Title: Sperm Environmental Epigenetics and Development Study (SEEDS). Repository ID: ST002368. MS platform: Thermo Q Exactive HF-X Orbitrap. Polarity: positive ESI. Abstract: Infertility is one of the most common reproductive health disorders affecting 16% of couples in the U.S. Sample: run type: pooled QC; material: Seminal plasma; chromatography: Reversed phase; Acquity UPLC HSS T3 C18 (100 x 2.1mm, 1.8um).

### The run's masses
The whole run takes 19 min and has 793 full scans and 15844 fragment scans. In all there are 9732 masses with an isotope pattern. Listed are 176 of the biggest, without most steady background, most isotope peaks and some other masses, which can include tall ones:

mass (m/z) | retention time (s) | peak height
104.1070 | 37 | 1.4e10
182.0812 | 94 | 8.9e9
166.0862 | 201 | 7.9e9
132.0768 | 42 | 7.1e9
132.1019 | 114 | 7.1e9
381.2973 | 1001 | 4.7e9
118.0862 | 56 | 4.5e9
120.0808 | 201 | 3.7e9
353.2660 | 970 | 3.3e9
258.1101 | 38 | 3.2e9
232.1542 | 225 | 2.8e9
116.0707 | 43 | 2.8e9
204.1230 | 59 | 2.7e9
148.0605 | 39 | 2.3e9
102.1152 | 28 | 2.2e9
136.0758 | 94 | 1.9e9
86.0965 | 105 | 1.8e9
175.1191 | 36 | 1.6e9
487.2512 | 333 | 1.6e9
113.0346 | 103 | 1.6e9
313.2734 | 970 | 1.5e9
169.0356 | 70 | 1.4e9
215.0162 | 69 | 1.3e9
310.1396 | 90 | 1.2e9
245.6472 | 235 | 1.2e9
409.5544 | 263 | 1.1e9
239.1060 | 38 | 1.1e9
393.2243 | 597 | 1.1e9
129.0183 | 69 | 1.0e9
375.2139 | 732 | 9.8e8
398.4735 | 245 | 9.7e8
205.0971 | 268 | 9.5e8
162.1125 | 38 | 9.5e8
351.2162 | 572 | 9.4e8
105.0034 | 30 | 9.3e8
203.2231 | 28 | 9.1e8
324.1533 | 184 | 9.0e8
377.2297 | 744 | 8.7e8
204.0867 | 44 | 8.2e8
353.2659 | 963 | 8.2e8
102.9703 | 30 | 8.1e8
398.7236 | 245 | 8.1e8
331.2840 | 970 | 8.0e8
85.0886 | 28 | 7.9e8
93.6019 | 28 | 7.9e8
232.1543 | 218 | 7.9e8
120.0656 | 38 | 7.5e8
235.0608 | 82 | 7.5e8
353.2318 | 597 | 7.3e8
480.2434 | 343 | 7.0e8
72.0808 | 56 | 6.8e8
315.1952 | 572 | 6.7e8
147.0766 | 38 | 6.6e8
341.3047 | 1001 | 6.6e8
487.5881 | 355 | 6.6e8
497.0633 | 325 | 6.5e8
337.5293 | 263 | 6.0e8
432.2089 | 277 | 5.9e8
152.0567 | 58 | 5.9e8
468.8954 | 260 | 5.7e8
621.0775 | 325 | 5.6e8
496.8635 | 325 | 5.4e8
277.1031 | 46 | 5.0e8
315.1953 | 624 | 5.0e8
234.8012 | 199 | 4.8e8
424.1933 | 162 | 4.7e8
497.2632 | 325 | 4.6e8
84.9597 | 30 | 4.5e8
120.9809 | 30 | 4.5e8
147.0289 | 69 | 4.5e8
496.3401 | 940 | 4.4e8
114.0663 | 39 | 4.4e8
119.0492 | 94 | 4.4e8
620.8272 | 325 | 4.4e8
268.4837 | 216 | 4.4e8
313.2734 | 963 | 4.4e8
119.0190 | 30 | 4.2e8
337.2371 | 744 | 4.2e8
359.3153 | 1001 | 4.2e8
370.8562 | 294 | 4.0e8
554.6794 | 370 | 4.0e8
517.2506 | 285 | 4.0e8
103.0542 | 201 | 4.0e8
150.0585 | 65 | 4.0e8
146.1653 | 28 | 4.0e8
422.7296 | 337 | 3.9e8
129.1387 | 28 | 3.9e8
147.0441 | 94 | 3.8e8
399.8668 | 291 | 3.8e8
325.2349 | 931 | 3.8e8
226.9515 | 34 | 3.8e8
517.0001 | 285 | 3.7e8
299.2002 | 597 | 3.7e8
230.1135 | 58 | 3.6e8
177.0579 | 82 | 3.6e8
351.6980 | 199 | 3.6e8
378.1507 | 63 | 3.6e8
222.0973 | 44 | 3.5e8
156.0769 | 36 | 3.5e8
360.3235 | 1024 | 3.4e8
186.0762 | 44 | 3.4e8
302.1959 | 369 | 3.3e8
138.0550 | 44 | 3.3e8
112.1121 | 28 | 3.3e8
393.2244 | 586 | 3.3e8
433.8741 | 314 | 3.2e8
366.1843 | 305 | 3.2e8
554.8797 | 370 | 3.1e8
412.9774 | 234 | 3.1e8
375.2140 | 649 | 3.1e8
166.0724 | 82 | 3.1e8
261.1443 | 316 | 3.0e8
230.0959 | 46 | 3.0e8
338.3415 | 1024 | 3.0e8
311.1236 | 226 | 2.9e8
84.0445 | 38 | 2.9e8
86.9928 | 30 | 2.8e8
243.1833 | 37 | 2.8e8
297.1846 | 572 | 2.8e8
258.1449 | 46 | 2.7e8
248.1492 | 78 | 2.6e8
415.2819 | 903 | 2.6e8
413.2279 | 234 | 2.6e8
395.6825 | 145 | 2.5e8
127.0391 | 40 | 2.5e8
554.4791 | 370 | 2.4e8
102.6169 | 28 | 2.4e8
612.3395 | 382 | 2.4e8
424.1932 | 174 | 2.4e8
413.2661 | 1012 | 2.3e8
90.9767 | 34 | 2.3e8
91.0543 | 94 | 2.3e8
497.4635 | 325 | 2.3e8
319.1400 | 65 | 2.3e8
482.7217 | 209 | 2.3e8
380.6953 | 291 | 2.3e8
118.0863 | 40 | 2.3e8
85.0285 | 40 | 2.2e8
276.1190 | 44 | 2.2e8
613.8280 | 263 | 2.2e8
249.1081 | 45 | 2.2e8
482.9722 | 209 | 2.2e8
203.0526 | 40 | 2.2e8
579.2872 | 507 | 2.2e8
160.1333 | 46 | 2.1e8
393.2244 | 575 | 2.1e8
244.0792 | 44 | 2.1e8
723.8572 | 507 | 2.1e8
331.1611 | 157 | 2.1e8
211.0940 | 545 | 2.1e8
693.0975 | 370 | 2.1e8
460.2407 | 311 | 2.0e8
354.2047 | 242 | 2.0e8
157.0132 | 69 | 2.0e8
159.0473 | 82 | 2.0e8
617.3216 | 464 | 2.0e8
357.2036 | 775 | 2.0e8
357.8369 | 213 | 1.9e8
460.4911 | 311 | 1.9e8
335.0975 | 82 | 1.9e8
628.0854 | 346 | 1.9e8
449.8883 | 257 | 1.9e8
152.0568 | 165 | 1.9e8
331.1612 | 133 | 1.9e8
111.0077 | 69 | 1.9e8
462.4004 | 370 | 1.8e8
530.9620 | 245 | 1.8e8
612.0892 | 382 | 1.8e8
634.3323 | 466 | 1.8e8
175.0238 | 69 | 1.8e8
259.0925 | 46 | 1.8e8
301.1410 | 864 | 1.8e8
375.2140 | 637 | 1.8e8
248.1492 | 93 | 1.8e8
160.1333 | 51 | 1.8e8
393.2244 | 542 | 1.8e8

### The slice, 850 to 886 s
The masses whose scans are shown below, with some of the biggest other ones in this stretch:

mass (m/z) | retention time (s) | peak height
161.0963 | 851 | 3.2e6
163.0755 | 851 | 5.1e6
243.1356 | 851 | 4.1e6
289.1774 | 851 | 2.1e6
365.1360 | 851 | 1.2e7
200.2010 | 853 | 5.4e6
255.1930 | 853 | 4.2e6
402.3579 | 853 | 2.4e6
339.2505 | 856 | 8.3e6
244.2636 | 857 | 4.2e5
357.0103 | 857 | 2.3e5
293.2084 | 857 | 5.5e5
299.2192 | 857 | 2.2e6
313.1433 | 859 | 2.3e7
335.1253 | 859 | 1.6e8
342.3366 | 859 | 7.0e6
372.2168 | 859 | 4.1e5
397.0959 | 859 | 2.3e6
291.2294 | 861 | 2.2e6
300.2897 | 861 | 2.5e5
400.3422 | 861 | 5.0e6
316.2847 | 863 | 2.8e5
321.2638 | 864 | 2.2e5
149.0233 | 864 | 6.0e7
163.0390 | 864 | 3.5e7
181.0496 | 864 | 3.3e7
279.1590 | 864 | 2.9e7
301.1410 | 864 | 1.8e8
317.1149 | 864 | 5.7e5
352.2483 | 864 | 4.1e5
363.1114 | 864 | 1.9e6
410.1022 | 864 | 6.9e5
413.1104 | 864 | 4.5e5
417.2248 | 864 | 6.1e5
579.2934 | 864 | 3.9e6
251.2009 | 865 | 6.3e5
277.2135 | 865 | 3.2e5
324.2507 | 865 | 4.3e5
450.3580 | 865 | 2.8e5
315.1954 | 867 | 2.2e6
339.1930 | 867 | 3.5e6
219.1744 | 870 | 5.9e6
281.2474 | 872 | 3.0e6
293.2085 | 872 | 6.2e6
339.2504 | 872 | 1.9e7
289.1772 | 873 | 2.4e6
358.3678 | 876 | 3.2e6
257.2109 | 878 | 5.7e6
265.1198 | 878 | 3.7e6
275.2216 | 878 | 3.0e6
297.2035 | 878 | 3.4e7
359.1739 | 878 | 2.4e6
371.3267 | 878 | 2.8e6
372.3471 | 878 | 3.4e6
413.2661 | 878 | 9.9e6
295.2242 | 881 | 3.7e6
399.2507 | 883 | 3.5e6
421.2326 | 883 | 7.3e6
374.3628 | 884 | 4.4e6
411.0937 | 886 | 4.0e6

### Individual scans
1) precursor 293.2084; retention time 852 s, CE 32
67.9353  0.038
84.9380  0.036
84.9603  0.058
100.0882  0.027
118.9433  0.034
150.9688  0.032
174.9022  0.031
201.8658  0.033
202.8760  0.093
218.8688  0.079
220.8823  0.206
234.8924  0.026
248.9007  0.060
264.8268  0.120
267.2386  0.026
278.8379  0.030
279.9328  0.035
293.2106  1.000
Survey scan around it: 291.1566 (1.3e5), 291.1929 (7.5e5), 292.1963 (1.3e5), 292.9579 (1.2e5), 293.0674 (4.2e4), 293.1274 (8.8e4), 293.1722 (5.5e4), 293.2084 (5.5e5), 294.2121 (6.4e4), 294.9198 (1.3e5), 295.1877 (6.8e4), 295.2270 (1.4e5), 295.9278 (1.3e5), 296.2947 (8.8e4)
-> Reads as inorganic or metal-containing ion. Confidence 0.80.

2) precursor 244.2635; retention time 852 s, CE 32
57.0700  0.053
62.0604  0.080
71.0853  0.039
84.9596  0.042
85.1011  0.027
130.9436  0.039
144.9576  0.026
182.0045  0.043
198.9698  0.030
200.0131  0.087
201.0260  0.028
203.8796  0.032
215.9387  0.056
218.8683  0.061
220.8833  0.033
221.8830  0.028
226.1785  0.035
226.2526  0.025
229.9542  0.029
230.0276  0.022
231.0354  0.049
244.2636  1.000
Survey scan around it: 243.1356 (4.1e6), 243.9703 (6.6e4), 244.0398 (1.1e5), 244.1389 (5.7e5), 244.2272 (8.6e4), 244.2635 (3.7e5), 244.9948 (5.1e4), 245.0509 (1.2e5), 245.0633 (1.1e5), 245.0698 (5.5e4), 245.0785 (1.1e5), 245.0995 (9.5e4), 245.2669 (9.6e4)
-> C15H34NO+; most likely C15H33NO as [M+H]+. No structure assigned. The spectrum may be mixed.

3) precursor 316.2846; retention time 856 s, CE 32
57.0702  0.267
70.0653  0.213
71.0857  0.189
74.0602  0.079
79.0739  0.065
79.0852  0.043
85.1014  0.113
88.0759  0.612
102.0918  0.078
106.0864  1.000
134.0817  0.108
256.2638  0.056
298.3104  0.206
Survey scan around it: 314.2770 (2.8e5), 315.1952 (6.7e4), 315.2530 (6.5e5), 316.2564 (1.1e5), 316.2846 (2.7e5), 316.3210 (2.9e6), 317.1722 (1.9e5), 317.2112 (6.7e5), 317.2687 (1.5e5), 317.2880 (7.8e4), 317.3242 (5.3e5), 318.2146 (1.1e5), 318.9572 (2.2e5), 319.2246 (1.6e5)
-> C18H38NO3+; most likely C18H37NO3 as [M+H]+. No structure assigned. Confidence 0.70. The spectrum may be mixed.
Structure candidates for C18H37NO3 [M+H]+, most likely first: N,N-bis(2-hydroxyethyl)tetradecanamide, CCCCCCCCCCCCCC(=O)N(CCO)CCO, p=0.25 | none of these, p=0.75
Peaks: 57.0702: C4H9+ | 70.0653: C4H8N+ | 71.0857: C5H11+ | 74.0602: C3H8NO+ | 85.1014: C6H13+ | 88.0759: C4H10NO+ | 102.0918: C5H12NO+ | 106.0864: C4H12NO2+ | 134.0817: C5H12NO3+ | 256.2638: C16H34NO+ loss of C2H4O2

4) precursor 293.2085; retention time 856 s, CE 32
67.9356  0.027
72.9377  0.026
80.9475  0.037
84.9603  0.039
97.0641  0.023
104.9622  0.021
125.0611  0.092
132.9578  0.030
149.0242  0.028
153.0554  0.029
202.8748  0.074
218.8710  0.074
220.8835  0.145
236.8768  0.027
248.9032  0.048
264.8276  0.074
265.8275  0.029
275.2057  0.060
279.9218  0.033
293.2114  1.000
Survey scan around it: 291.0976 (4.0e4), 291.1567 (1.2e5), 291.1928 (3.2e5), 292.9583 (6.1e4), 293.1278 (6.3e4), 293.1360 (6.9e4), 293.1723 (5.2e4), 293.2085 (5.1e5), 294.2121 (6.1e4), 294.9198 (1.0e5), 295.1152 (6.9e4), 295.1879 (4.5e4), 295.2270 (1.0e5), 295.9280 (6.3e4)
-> Reads as inorganic or metal-containing ion. Confidence 0.80.

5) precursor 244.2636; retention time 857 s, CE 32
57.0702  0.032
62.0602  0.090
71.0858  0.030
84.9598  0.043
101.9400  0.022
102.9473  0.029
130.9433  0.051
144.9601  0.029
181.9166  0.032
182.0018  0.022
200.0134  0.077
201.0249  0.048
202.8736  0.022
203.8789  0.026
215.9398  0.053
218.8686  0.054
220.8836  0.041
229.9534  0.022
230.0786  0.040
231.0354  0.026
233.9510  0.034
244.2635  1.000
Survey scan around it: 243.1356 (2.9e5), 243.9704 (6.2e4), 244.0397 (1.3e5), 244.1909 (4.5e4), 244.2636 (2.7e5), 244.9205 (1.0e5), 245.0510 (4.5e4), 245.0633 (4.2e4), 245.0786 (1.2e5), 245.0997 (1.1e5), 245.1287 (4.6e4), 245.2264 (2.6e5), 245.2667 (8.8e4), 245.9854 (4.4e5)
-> C15H34NO+; most likely C15H33NO as [M+H]+. No structure assigned. The spectrum may be mixed.

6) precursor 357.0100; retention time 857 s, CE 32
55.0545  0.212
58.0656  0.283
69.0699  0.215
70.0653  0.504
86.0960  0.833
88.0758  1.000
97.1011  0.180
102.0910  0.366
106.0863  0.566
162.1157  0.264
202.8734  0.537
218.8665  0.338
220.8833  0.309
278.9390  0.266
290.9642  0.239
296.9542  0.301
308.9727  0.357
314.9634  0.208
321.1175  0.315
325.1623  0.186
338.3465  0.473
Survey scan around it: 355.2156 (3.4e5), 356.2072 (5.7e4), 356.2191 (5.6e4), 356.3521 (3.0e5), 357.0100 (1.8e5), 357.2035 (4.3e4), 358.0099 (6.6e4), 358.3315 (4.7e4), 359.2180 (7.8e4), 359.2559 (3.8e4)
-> Reads as inorganic or metal-containing ion. A better scan would help confirm this. Confidence 0.78. The spectrum may be mixed.

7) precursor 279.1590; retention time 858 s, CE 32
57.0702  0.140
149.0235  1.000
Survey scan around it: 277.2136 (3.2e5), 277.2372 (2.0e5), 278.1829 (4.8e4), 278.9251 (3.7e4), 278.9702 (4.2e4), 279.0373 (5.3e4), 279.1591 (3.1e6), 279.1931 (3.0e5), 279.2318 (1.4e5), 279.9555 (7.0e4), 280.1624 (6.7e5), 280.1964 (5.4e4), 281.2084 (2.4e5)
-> Tentatively Dibutyl phthalate, CCCCOC(=O)c1ccccc1C(=O)OCCCC or a related isomer (C16H22O4, [M+H]+). Confidence 0.55. Class: Benzene and substituted derivatives.
Peaks: 57.0702: C4H9+ | 149.0235: C8H5O3+

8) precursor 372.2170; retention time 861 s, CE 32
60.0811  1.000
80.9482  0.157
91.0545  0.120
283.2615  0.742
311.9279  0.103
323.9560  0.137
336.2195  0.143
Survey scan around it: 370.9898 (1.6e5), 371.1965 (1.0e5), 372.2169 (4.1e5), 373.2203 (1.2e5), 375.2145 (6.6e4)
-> Small ions: 91.0545 C7H7+, 60.0811 C3H10N+. No confident formula. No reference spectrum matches.

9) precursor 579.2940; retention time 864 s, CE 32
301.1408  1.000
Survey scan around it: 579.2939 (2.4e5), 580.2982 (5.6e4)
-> Comes out with scan 7, and together they fit one molecule, C16H22O4, as [M+H]+ there and [2M+Na]+ here. That would make the ion C32H44NaO8+.
Peaks: 301.1408: C16H22NaO4+

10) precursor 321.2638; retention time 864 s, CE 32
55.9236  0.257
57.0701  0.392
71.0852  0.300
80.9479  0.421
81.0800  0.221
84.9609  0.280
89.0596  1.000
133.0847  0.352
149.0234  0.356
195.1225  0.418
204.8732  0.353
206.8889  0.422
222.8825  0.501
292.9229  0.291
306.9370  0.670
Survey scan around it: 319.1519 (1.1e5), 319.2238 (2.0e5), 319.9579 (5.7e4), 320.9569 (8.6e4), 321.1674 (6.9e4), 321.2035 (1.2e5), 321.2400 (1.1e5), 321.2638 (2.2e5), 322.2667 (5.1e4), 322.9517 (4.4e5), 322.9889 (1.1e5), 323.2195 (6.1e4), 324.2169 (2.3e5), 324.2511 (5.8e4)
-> Tentative composition C17H37O5+. This spectrum alone may not be enough to confirm it. The spectrum may be mixed.

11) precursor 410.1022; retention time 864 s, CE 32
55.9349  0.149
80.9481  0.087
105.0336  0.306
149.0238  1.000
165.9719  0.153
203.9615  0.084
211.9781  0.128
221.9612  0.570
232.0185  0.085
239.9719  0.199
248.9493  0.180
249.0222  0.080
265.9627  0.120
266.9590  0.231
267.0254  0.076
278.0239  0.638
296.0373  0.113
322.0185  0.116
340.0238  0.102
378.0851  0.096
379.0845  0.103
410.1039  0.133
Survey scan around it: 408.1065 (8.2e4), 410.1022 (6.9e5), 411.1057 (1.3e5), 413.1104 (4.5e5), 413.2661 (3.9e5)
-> Formula candidates: C17H20N3O7S+ 0.31. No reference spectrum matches.

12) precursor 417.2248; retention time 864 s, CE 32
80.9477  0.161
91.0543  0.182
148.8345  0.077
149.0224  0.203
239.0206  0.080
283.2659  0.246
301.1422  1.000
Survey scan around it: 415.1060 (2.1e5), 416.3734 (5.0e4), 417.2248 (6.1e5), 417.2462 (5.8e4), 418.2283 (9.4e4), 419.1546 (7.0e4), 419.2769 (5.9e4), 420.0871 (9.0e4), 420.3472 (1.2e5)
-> Tentative composition C22H34NaO6+. A better scan would help confirm this. Confidence 0.84.
Peaks: 91.0543: C7H7+ | 301.1422: C16H22NaO4+

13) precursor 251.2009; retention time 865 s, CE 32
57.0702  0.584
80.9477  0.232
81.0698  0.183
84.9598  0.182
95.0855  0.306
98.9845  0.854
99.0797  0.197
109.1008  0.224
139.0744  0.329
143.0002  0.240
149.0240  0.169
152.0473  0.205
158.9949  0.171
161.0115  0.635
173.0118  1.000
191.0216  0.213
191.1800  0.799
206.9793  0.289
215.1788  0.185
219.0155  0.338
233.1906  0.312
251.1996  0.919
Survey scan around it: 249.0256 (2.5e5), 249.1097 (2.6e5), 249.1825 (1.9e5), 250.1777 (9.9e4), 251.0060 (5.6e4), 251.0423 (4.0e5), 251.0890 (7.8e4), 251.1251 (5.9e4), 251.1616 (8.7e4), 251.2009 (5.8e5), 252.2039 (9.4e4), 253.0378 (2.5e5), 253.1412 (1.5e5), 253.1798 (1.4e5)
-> Tentative composition C16H27O2+. Another ion of the same compound would help confirm this. Much of the strong signal is not assigned to this ion. The spectrum may be mixed.

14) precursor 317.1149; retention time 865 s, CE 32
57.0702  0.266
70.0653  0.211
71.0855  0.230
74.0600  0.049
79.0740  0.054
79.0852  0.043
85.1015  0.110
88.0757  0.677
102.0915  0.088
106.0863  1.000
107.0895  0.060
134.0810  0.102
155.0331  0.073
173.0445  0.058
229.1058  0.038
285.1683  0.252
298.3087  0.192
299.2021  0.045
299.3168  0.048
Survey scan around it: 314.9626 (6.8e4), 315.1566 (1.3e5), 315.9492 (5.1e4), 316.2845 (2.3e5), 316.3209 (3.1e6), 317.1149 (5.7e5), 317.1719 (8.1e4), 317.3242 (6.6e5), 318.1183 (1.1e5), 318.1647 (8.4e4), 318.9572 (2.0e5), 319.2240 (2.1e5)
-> Elutes with scan 7, and together they fit one molecule, C16H22O4, as [M+H]+ there and [M+K]+ here. Without that clue: Small ions: 134.0810 C5H12NO3+, 106.0863 C4H12NO2+, 102.0915 C5H12NO+, 88.0757 C4H10NO+, 85.1015 C6H13+, 71.0855 C5H11+, 70.0653 C4H8N+, 57.0702 C4H9+. No confident formula. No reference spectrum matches. The spectrum may be mixed.

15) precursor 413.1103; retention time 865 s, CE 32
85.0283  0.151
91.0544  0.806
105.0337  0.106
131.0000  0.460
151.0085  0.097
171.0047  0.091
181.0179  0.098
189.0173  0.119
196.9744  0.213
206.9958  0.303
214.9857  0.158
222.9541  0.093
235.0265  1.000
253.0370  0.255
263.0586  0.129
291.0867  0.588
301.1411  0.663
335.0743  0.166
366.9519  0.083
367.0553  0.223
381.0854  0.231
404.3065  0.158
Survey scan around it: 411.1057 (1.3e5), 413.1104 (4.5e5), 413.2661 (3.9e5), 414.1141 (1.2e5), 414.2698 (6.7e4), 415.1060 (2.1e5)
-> Neutral losses: CH4O to 381.0854. Small ions: 91.0544 C7H7+, 85.0283 C4H5O2+. No confident formula. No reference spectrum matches.

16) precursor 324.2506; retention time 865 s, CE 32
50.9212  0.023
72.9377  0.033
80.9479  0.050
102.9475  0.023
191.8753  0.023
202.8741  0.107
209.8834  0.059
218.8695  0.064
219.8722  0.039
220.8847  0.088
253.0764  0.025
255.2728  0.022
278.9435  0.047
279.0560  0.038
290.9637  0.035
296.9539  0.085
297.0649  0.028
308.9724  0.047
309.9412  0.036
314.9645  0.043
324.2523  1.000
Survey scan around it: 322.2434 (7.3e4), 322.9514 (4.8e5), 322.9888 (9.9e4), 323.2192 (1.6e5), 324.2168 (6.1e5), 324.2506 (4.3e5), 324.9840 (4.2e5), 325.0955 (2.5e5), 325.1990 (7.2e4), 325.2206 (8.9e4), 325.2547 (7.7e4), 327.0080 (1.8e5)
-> The ion is C17H35NNaO3+. Another ion of the same compound would help confirm this. The spectrum may be mixed.

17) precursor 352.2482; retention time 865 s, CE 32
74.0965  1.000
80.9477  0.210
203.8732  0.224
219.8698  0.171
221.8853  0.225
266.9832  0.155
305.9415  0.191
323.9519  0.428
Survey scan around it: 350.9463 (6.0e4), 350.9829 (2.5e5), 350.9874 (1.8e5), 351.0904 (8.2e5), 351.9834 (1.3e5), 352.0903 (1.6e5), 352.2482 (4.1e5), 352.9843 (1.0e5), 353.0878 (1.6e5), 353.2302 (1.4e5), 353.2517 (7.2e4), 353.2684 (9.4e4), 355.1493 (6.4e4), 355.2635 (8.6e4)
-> Tentative composition C20H34NO4+.

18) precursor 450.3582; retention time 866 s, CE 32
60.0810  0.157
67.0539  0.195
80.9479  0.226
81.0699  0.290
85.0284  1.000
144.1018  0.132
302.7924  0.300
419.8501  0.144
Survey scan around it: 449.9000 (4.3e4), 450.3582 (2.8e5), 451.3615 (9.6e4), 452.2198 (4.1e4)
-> Small ions: 144.1018 C7H14NO2+, 85.0284 C4H5O2+, 81.0699 C6H9+, 67.0539 C5H7+, 60.0810 C3H10N+. No confident formula. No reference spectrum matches.

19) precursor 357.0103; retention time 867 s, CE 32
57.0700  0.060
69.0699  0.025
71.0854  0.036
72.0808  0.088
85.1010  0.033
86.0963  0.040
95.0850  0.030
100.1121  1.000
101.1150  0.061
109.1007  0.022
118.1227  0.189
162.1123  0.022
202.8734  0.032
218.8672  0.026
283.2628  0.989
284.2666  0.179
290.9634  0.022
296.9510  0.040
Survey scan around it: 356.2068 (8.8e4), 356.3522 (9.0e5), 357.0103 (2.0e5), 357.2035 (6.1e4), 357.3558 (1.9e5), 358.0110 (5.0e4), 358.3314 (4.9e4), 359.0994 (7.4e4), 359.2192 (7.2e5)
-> Reads as inorganic or metal-containing ion. A better scan would help confirm this. Confidence 0.78. The spectrum may be mixed.

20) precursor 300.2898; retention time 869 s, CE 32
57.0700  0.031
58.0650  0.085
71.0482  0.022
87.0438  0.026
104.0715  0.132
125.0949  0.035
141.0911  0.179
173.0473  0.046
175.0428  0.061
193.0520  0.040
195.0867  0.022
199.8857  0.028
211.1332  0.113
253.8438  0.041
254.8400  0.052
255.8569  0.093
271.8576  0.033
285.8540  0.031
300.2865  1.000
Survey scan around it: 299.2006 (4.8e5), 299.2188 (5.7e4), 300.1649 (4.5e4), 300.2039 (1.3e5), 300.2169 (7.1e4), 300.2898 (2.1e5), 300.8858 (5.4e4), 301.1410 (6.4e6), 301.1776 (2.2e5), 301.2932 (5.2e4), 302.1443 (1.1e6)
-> Small ions: 87.0438 C4H7O2+, 58.0650 C3H8N+, 57.0700 C4H9+. No confident formula. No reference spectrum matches. The spectrum may be mixed.

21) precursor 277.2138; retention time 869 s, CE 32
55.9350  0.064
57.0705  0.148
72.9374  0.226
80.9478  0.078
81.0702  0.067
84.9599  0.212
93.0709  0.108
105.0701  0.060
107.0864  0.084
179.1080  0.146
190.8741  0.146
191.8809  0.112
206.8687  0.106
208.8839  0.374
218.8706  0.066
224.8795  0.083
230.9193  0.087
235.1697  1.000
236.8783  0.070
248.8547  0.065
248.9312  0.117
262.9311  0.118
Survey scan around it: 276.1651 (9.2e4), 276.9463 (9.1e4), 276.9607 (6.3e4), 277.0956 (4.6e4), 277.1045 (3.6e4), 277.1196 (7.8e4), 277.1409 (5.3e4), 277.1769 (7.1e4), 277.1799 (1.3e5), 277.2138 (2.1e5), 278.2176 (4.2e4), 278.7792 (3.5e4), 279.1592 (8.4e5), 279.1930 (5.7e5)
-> Tentative composition C18H29O2+. The spectrum may be mixed.

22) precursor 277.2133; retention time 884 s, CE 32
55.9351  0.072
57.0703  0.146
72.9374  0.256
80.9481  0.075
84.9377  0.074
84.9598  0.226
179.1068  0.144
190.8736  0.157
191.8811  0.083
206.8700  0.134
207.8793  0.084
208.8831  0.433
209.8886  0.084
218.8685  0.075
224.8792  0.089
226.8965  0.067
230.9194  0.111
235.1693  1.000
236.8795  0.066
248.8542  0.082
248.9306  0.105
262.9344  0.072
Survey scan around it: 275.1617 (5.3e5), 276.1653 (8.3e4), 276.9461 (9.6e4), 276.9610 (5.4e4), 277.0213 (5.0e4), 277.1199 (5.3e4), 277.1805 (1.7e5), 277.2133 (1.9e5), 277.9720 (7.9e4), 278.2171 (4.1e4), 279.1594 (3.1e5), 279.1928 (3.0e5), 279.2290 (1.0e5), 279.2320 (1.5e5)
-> Tentative composition C18H29O2+. The spectrum may be mixed.

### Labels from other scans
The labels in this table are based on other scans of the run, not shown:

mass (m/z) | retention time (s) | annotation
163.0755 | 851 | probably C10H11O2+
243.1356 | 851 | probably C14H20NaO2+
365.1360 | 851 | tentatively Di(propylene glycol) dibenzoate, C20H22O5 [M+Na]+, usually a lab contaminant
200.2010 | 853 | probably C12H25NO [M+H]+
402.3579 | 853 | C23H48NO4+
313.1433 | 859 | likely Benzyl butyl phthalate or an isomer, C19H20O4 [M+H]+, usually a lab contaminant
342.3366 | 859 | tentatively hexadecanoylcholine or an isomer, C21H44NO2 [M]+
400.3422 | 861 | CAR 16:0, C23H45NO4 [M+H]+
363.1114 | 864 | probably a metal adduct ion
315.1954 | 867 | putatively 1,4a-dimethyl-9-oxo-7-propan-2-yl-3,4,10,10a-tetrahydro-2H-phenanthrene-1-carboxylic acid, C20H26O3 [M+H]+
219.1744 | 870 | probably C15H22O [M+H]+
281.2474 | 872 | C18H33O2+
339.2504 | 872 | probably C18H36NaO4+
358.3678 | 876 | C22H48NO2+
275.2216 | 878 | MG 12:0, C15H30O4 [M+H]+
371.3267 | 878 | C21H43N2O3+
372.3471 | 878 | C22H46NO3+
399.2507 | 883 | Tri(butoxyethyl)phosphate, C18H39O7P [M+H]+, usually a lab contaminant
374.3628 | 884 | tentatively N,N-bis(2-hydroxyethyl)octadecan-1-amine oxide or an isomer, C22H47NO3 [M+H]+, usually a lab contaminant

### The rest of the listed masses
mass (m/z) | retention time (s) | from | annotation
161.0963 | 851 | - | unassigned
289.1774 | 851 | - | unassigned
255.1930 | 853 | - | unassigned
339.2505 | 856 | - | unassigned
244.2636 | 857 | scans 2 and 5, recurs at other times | probably C15H33NO [M+H]+ (the spectrum may be mixed) (perhaps background, or a peak's tail)
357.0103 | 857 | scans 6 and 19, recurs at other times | probably an inorganic or metal-containing ion (perhaps background, or a peak's tail)
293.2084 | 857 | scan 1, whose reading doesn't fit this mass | unassigned
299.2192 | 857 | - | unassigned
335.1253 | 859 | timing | probably [M+Na]+ of the molecule that gives 313.1433 (likely Benzyl butyl phthalate or an isomer), usually a lab contaminant
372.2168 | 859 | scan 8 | unassigned
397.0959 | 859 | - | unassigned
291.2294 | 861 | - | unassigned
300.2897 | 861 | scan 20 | unassigned
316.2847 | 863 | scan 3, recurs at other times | probably C18H37NO3 [M+H]+ (the spectrum may be mixed) (perhaps background, or a peak's tail)
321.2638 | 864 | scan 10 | tentatively C17H37O5+ (the spectrum may be mixed)
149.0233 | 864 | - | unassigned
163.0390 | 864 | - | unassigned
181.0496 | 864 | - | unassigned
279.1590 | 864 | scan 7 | tentatively Dibutyl phthalate or an isomer, C16H22O4 [M+H]+, usually a lab contaminant
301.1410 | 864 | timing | probably [M+Na]+ of the molecule that gives 279.1590 (tentatively Dibutyl phthalate or an isomer), usually a lab contaminant
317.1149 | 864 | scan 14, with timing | probably [M+K]+ of the molecule that gives 279.1590 (tentatively Dibutyl phthalate or an isomer), usually a lab contaminant
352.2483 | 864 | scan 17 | tentatively C20H34NO4+
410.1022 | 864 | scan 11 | unassigned
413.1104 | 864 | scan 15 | unassigned
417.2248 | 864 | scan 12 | tentatively C22H34NaO6+
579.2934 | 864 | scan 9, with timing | probably [2M+Na]+ of the molecule that gives 279.1590 (tentatively Dibutyl phthalate or an isomer), usually a lab contaminant
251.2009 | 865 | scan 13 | tentatively C16H27O2+ (the spectrum may be mixed)
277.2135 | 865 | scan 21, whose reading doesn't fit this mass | unassigned
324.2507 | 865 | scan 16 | probably C17H35NNaO3+ (the spectrum may be mixed)
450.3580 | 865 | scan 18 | unassigned
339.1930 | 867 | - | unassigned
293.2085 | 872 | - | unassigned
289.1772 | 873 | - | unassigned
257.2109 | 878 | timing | probably [M+H-H2O]+ of the molecule that gives 275.2216 (MG 12:0)
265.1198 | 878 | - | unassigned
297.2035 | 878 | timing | probably [M+Na]+ of the molecule that gives 275.2216 (MG 12:0)
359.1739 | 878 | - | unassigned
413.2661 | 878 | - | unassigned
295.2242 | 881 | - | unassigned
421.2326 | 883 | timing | probably [M+Na]+ of the molecule that gives 399.2507 (Tri(butoxyethyl)phosphate), usually a lab contaminant
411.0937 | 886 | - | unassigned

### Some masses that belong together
- At 859 s, 2 masses probably come from one molecule, likely Benzyl butyl phthalate or an isomer (C19H20O4), usually a lab contaminant: 313.1433 [M+H]+ and 335.1253 [M+Na]+.
- At 864 s, 4 masses probably come from one molecule, tentatively Dibutyl phthalate or an isomer (C16H22O4), usually a lab contaminant: 279.1590 [M+H]+, 301.1410 [M+Na]+, 317.1149 [M+K]+ and 579.2934 [2M+Na]+.
- At 878 s, 3 masses probably come from one molecule, MG 12:0 (C15H30O4): 275.2216 [M+H]+, 297.2035 [M+Na]+ and 257.2109 [M+H-H2O]+.
- At 883 s, 2 masses probably come from one molecule, Tri(butoxyethyl)phosphate (C18H39O7P), usually a lab contaminant: 399.2507 [M+H]+ and 421.2326 [M+Na]+.